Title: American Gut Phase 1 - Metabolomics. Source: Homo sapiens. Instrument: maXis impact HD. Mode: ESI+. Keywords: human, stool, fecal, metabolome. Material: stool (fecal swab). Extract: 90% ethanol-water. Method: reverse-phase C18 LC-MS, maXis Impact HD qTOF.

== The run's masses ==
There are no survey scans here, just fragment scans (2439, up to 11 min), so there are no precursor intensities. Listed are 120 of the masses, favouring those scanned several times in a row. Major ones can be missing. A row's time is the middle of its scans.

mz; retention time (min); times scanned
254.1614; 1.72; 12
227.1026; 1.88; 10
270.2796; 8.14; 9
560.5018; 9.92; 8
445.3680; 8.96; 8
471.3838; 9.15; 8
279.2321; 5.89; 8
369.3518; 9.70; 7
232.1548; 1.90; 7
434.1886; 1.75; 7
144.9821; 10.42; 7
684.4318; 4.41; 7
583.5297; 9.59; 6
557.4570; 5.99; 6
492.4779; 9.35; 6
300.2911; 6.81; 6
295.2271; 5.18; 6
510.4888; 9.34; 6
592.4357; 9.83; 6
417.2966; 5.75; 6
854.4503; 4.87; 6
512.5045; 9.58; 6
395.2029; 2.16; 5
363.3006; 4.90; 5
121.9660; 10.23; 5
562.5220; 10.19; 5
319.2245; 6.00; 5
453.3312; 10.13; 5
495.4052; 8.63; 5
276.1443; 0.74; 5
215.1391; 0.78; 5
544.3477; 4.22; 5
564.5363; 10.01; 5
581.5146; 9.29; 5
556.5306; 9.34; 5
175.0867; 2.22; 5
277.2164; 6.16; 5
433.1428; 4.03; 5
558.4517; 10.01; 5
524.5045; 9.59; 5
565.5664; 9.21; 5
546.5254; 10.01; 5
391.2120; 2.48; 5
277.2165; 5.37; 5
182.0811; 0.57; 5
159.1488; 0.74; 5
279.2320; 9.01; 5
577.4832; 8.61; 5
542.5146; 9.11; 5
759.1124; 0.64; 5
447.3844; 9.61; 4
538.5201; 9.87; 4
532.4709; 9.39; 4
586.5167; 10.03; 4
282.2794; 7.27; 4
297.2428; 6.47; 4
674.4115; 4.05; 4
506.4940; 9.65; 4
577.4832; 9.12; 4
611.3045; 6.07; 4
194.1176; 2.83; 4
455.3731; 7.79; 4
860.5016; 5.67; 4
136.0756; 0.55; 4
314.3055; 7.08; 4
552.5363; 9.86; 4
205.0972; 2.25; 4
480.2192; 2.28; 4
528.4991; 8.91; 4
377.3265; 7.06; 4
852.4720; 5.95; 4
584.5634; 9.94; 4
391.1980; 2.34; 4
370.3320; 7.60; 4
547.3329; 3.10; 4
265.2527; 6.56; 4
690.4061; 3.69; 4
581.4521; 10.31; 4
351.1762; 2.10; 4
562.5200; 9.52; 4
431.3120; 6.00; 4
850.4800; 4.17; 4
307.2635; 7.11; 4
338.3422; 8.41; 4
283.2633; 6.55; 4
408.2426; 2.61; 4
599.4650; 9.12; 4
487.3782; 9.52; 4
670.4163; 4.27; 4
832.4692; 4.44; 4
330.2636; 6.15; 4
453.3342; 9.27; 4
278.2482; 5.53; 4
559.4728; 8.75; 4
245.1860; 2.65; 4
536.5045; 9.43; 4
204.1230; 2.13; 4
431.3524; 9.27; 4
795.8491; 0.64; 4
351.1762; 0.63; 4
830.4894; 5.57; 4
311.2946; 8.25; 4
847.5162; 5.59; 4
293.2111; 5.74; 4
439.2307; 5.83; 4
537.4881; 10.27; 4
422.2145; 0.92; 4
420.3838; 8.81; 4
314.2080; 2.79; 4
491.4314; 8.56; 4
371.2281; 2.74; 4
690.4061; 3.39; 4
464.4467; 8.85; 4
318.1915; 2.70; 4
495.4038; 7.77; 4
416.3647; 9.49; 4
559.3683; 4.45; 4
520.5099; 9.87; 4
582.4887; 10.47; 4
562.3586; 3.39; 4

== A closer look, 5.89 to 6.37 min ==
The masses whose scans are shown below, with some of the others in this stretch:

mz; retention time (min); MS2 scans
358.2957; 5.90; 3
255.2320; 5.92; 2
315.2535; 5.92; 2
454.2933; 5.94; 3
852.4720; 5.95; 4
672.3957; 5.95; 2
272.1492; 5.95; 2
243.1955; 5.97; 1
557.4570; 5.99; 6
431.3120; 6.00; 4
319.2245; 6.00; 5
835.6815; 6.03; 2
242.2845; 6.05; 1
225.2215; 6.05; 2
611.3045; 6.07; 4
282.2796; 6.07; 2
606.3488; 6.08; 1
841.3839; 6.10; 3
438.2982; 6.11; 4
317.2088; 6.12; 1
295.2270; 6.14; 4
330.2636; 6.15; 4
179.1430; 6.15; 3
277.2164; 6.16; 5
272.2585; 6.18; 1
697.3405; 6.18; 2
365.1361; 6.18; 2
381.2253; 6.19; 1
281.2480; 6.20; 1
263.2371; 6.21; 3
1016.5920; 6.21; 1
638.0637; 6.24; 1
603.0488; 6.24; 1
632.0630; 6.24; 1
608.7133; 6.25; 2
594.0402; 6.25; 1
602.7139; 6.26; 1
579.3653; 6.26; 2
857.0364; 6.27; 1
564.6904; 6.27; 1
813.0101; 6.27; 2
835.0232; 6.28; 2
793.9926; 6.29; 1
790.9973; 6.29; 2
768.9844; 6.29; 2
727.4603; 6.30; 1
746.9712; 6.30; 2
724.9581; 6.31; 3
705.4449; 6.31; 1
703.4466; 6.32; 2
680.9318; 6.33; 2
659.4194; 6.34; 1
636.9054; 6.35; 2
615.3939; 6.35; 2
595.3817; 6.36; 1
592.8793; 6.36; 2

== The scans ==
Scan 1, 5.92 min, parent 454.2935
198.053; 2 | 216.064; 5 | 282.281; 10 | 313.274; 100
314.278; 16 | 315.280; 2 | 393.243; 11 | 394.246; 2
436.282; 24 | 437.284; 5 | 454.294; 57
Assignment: Assigned ions: 436.282 C21H43NO6P+, 313.274 C19H37O3+. [M+H]+ of LPE 16:0, C21H44NO7P (rule-based lipid annotation).

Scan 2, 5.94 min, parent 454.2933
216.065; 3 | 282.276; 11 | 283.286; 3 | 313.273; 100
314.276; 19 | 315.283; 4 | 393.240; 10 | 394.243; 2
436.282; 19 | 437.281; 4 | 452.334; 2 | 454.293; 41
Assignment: Assigned product ions: 436.282 C21H43NO6P+, 313.273 C19H37O3+. Lipid: LPE 16:0 (C21H44NO7P, [M+H]+).

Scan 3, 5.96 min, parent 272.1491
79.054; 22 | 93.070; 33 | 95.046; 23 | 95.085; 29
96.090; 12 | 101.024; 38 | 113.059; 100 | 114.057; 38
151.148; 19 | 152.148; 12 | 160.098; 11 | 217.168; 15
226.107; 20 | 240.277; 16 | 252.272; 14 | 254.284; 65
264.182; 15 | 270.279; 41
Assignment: Assigned ions: 113.059 C6H9O2+, 93.070 C7H9+. Ion formula probably C13H22NO5+.

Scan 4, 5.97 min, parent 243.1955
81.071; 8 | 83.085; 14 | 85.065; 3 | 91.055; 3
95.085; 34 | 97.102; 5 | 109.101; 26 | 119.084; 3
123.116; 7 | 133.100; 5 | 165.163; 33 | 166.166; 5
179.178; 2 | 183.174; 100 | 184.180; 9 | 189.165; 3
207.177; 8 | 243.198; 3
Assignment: Assigned ions: 183.174 C12H23O+, 165.163 C12H21+, 95.085 C7H11+. The ion is C14H27O3+.
Chance of each structure for C14H26O3 [M+H]+: [(Z)-12-hydroxydodec-9-enyl] acetate, CC(=O)OCCCCCCCCC=CCCO, p=15%; none of these, p=85%

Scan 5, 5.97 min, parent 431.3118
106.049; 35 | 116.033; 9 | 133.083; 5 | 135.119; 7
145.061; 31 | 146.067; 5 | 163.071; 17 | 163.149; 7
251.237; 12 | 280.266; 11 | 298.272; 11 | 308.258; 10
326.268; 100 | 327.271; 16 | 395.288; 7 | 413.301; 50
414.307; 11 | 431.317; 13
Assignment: Fragment formulas: 413.301 C22H41N2O5+, 326.268 C19H36NO3+, 106.049 C3H8NO3+. Likely formula C22H42N2O6 ([M+H]+, ion C22H43N2O6+).
Chance of each structure for C22H42N2O6 [M+H]+: N-3-hydroxy-13-methyl-hexadecanoyl glycyl-serine, CC(C)CCCCCCCCCCCC(O)CC(=O)NCC(=O)NC(CO)C(=O)O, p=46%; CCCCCCCCCCCCCCC(O)CC(=O)NCC(=O)NC(CO)C(=O)O (in silico), p=4%; none of these, p=50%

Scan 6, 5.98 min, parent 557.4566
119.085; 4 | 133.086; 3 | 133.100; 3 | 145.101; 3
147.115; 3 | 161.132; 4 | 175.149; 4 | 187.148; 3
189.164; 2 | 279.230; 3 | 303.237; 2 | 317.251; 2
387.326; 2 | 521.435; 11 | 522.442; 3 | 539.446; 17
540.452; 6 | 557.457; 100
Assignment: Peaks explained: 539.446 C36H59O3+, 521.435 C36H57O2+, 175.149 C13H19+. Ion formula probably C36H61O4+.

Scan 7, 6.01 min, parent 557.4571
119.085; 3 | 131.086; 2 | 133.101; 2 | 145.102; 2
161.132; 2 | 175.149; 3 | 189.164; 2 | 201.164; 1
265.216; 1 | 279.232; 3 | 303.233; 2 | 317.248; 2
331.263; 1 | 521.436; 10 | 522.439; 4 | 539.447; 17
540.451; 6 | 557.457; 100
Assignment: Assigned product ions: 539.447 C36H59O3+, 521.436 C36H57O2+, 279.232 C18H31O2+. Ion formula probably C36H61O4+.

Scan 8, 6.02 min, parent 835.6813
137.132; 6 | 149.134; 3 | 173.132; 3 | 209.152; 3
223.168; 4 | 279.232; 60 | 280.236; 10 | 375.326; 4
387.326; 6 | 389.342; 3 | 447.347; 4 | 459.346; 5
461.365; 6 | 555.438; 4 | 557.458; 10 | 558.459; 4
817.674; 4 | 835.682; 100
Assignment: Fragments: 387.326 C26H43O2+, 279.232 C18H31O2+, 137.132 C10H17+. Ion formula probably C54H91O6+.

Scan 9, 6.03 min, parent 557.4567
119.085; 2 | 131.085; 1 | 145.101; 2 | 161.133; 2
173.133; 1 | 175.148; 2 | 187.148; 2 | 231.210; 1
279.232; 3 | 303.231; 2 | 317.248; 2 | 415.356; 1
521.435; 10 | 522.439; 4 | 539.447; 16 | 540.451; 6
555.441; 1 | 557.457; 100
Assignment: Assigned product ions: 539.447 C36H59O3+, 521.435 C36H57O2+, 279.232 C18H31O2+, 161.133 C12H17+. Ion formula probably C36H61O4+.

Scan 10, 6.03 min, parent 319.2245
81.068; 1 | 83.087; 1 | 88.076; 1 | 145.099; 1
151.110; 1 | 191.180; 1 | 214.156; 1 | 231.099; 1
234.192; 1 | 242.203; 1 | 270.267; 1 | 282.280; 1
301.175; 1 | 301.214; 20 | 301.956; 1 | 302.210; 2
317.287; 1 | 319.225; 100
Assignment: Fragment formulas: 301.214 C18H30NaO2+, 151.110 C8H16NaO+. The ion is C18H32NaO3+.

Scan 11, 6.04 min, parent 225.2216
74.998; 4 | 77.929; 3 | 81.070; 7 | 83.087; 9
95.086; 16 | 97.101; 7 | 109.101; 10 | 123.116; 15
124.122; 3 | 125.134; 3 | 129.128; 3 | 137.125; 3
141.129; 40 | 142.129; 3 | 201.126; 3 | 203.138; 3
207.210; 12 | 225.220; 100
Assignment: Ion formula probably C15H29O+. A better scan would help confirm this.
Chance of each structure for C15H28O [M+H]+: Pentadec-8-en-2-one, CCCCCCC=CCCCCCC(C)=O, p=10%; 3,7,11-trimethyldodeca-6,10-dien-3-ol, CCC(C)(O)CCC=C(C)CCC=C(C)C, p=7%; 13-Methyltetradec-8-en-2-one, CC(=O)CCCCCC=CCCCC(C)C, p=7%; none of these, p=76%

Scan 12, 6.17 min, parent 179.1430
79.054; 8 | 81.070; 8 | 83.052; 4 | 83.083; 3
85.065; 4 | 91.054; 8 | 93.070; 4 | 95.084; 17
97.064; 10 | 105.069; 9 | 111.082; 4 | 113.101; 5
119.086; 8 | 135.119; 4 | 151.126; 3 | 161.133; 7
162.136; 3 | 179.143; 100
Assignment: The ion is C12H19O+. A better scan would help confirm this.
Chance of each structure for C12H18O [M+H]+: 2-(cyclohexen-1-yl)cyclohexan-1-one, O=C1CCCCC1C1=CCCCC1, p=11%; 8a-ethenyl-1,3,4,4a,5,6,7,8-octahydronaphthalen-2-one, C=CC12CCCCC1CCC(=O)C2, p=11%; 1-(cyclohexen-1-yl)-3-methylpent-3-en-2-one, CC=C(C)C(=O)CC1=CCCCC1, p=3%; none of these, p=75%

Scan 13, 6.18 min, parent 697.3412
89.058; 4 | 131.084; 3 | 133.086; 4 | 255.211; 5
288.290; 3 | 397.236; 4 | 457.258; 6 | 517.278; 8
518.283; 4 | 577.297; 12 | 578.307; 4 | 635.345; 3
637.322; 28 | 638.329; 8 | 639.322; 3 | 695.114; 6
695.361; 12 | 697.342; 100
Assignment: Ion formula probably C33H54NaO14+. A better scan would help confirm this.

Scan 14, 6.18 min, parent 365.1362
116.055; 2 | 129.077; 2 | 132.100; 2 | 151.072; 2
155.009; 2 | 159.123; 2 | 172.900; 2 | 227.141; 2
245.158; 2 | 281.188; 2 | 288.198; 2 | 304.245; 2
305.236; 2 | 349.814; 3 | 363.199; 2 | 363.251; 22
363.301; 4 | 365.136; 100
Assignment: Ion formula probably C20H22NaO5+. A better scan would help confirm this.

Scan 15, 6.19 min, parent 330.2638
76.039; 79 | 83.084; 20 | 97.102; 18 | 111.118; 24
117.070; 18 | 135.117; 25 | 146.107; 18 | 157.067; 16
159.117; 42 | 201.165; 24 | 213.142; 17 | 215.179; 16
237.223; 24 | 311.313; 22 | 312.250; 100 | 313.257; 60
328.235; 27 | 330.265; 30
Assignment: Peaks explained: 159.117 C12H15+, 135.117 C10H15+, 76.039 C2H6NO2+. The ion is C18H36NO4+.

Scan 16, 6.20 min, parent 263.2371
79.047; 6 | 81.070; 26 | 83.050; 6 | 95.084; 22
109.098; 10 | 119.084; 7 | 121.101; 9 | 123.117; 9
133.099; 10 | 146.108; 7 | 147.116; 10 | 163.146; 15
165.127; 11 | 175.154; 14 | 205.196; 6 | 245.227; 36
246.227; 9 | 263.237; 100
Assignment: Assigned ions: 165.127 C11H17O+, 147.116 C11H15+, 81.070 C6H9+. The ion is C18H31O+.

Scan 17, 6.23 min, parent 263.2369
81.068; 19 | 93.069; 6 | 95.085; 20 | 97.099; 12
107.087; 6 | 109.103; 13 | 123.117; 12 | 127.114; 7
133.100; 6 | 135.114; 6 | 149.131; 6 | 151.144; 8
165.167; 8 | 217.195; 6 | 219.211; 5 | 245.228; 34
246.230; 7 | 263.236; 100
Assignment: The ion is C18H31O+. A better scan would help confirm this.

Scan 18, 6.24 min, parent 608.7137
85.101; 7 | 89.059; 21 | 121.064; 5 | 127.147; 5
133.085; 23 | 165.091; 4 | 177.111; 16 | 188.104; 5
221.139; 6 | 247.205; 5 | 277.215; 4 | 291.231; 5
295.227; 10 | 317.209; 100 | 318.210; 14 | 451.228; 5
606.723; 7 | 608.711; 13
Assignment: Low-mass fragments fit 133.085 C6H13O3+, 89.059 C4H9O2+, 85.101 C6H13+. Often a marker: 133.085 (polyethylene glycol unit), 89.059 (polyethylene glycol unit); isomers are possible.

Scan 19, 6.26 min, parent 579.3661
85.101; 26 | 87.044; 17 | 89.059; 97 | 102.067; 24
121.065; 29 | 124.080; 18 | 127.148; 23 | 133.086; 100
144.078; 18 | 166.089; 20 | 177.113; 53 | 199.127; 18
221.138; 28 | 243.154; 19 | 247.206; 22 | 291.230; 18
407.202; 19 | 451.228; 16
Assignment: Low-mass fragments fit 133.086 C6H13O3+, 127.148 C9H19+, 89.059 C4H9O2+, 87.044 C4H7O2+, 85.101 C6H13+. Often a marker: 133.086 (polyethylene glycol unit), 89.059 (polyethylene glycol unit); isomers are possible.

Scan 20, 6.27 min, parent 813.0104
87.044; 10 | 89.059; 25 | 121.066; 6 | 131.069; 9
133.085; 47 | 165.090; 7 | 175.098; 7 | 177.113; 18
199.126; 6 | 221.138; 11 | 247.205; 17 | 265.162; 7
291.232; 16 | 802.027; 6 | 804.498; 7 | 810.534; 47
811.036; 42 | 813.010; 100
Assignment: Low-mass fragments fit 89.059 C4H9O2+, 87.044 C4H7O2+. Often a marker: 89.059 (polyethylene glycol unit); isomers are possible.

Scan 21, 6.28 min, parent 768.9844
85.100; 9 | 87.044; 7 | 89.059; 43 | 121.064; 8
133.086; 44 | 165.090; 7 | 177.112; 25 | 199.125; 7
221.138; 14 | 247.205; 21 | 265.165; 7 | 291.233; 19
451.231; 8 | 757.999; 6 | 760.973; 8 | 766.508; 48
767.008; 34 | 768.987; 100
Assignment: Low-mass fragments fit 133.086 C6H13O3+, 89.059 C4H9O2+, 87.044 C4H7O2+, 85.100 C6H13+. Often a marker: 133.086 (polyethylene glycol unit), 89.059 (polyethylene glycol unit); isomers are possible.

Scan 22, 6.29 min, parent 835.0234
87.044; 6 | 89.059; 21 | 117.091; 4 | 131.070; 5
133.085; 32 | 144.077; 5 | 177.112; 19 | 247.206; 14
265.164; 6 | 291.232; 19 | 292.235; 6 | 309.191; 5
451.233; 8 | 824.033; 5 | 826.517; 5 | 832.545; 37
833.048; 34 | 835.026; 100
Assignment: Low-mass fragments fit 131.070 C6H11O3+, 117.091 C6H13O2+, 89.059 C4H9O2+, 87.044 C4H7O2+. Often a marker: 89.059 (polyethylene glycol unit); isomers are possible.

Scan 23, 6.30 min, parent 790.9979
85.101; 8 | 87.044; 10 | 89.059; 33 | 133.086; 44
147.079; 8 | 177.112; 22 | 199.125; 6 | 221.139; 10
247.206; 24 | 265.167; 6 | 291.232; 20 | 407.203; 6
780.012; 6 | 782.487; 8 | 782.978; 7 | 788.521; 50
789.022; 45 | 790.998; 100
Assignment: Low-mass fragments fit 133.086 C6H13O3+, 89.059 C4H9O2+, 87.044 C4H7O2+, 85.101 C6H13+. Often a marker: 133.086 (polyethylene glycol unit), 89.059 (polyethylene glycol unit); isomers are possible.

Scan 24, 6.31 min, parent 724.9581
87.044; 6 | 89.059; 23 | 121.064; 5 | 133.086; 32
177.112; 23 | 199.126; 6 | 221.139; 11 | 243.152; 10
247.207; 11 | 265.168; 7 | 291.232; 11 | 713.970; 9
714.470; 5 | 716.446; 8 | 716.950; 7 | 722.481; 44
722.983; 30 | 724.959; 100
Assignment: Low-mass fragments fit 133.086 C6H13O3+, 121.064 C8H9O+, 89.059 C4H9O2+, 87.044 C4H7O2+. Often a marker: 133.086 (polyethylene glycol unit), 89.059 (polyethylene glycol unit); isomers are possible.

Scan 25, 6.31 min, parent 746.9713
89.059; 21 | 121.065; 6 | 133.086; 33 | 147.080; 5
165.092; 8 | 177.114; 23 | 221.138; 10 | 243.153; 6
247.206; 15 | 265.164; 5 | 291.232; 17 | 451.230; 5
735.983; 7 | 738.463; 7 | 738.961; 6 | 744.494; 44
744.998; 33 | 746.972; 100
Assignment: Low-mass fragments fit 133.086 C6H13O3+, 121.065 C8H9O+, 89.059 C4H9O2+. Often a marker: 133.086 (polyethylene glycol unit), 89.059 (polyethylene glycol unit); isomers are possible.

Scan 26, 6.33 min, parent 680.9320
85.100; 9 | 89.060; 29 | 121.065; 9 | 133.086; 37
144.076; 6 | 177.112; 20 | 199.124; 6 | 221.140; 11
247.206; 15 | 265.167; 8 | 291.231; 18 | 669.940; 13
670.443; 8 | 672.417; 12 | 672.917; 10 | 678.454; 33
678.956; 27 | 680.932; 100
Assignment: Low-mass fragments fit 144.076 C5H10N3O2+, 133.086 C6H13O3+, 121.065 C8H9O+, 89.060 C4H9O2+. Often a marker: 133.086 (polyethylene glycol unit), 89.060 (polyethylene glycol unit); isomers are possible.

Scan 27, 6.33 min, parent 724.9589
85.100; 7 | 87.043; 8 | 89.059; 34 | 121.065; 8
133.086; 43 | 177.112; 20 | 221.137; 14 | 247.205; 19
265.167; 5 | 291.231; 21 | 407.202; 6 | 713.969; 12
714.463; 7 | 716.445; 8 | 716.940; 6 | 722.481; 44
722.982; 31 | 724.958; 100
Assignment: Low-mass fragments fit 133.086 C6H13O3+, 121.065 C8H9O+, 89.059 C4H9O2+, 85.100 C6H13+. Often a marker: 133.086 (polyethylene glycol unit), 89.059 (polyethylene glycol unit); isomers are possible.

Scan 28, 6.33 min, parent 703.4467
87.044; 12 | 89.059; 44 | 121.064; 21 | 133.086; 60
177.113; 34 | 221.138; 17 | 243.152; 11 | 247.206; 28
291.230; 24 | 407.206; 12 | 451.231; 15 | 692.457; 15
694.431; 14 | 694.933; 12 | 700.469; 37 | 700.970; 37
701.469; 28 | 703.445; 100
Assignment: Low-mass fragments fit 133.086 C6H13O3+, 121.064 C8H9O+, 89.059 C4H9O2+, 87.044 C4H7O2+. Often a marker: 133.086 (polyethylene glycol unit), 89.059 (polyethylene glycol unit); isomers are possible.

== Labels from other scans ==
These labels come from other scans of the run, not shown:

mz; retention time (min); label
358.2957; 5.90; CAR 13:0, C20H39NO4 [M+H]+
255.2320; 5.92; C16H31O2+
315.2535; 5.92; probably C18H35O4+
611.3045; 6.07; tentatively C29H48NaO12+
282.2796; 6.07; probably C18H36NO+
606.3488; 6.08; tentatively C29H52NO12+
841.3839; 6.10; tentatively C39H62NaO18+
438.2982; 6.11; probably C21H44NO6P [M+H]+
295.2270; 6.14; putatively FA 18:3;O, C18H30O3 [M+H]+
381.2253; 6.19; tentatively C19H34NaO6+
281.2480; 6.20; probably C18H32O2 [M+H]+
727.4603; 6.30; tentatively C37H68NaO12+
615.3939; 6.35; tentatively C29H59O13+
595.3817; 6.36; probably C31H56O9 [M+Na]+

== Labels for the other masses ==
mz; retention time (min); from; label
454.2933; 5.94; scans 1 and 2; LPE 16:0, C21H44NO7P [M+H]+
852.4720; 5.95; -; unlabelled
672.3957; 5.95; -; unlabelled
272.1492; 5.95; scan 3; tentatively C13H22NO5+
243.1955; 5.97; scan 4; C14H27O3+
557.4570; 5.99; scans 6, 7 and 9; tentatively C36H61O4+
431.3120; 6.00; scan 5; probably C22H42N2O6 [M+H]+
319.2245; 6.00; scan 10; C18H32NaO3+
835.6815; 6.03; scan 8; tentatively C54H91O6+
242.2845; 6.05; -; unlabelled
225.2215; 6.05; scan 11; tentatively C15H29O+
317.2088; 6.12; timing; probably [M+Na]+ of the molecule that gives 295.2270 (putatively FA 18:3;O)
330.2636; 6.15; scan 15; probably C18H36NO4+
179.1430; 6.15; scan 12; probably C12H19O+
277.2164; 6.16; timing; probably [M+H-H2O]+ of the molecule that gives 295.2270 (putatively FA 18:3;O)
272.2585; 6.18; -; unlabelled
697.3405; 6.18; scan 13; tentatively C33H54NaO14+
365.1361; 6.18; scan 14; tentatively C20H22NaO5+
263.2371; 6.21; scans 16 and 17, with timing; probably [M+H-H2O]+ of the molecule that gives 281.2480 (C18H32O2)
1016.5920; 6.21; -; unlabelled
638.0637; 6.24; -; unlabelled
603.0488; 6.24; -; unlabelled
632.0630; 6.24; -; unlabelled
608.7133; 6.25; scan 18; unlabelled
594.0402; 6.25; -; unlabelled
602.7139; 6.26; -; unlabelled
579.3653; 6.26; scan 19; unlabelled
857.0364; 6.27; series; likely a PEG-type polymer or detergent, one of a series with steps of C2H4O
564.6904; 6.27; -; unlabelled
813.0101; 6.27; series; likely a PEG-type polymer or detergent, one of a series with steps of C2H4O
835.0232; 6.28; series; likely a PEG-type polymer or detergent, one of a series with steps of C2H4O
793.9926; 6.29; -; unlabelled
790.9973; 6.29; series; likely a PEG-type polymer or detergent, one of a series with steps of C2H4O
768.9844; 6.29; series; likely a PEG-type polymer or detergent, one of a series with steps of C2H4O
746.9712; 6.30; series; likely a PEG-type polymer or detergent, one of a series with steps of C2H4O
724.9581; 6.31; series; likely a PEG-type polymer or detergent, one of a series with steps of C2H4O
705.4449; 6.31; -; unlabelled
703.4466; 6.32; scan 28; unlabelled
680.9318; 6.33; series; likely a PEG-type polymer or detergent, one of a series with steps of C2H4O
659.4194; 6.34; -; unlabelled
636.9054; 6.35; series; likely a PEG-type polymer or detergent, one of a series with steps of C2H4O
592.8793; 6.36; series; likely a PEG-type polymer or detergent, one of a series with steps of C2H4O

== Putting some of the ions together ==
- At 6.14 min, 3 masses probably come from one molecule, putatively FA 18:3;O (C18H30O3): 295.2270 [M+H]+, 317.2088 [M+Na]+ and 277.2164 [M+H-H2O]+.
- At 6.20 min, 2 masses probably come from one molecule, C18H32O2: 281.2480 [M+H]+ and 263.2371 [M+H-H2O]+.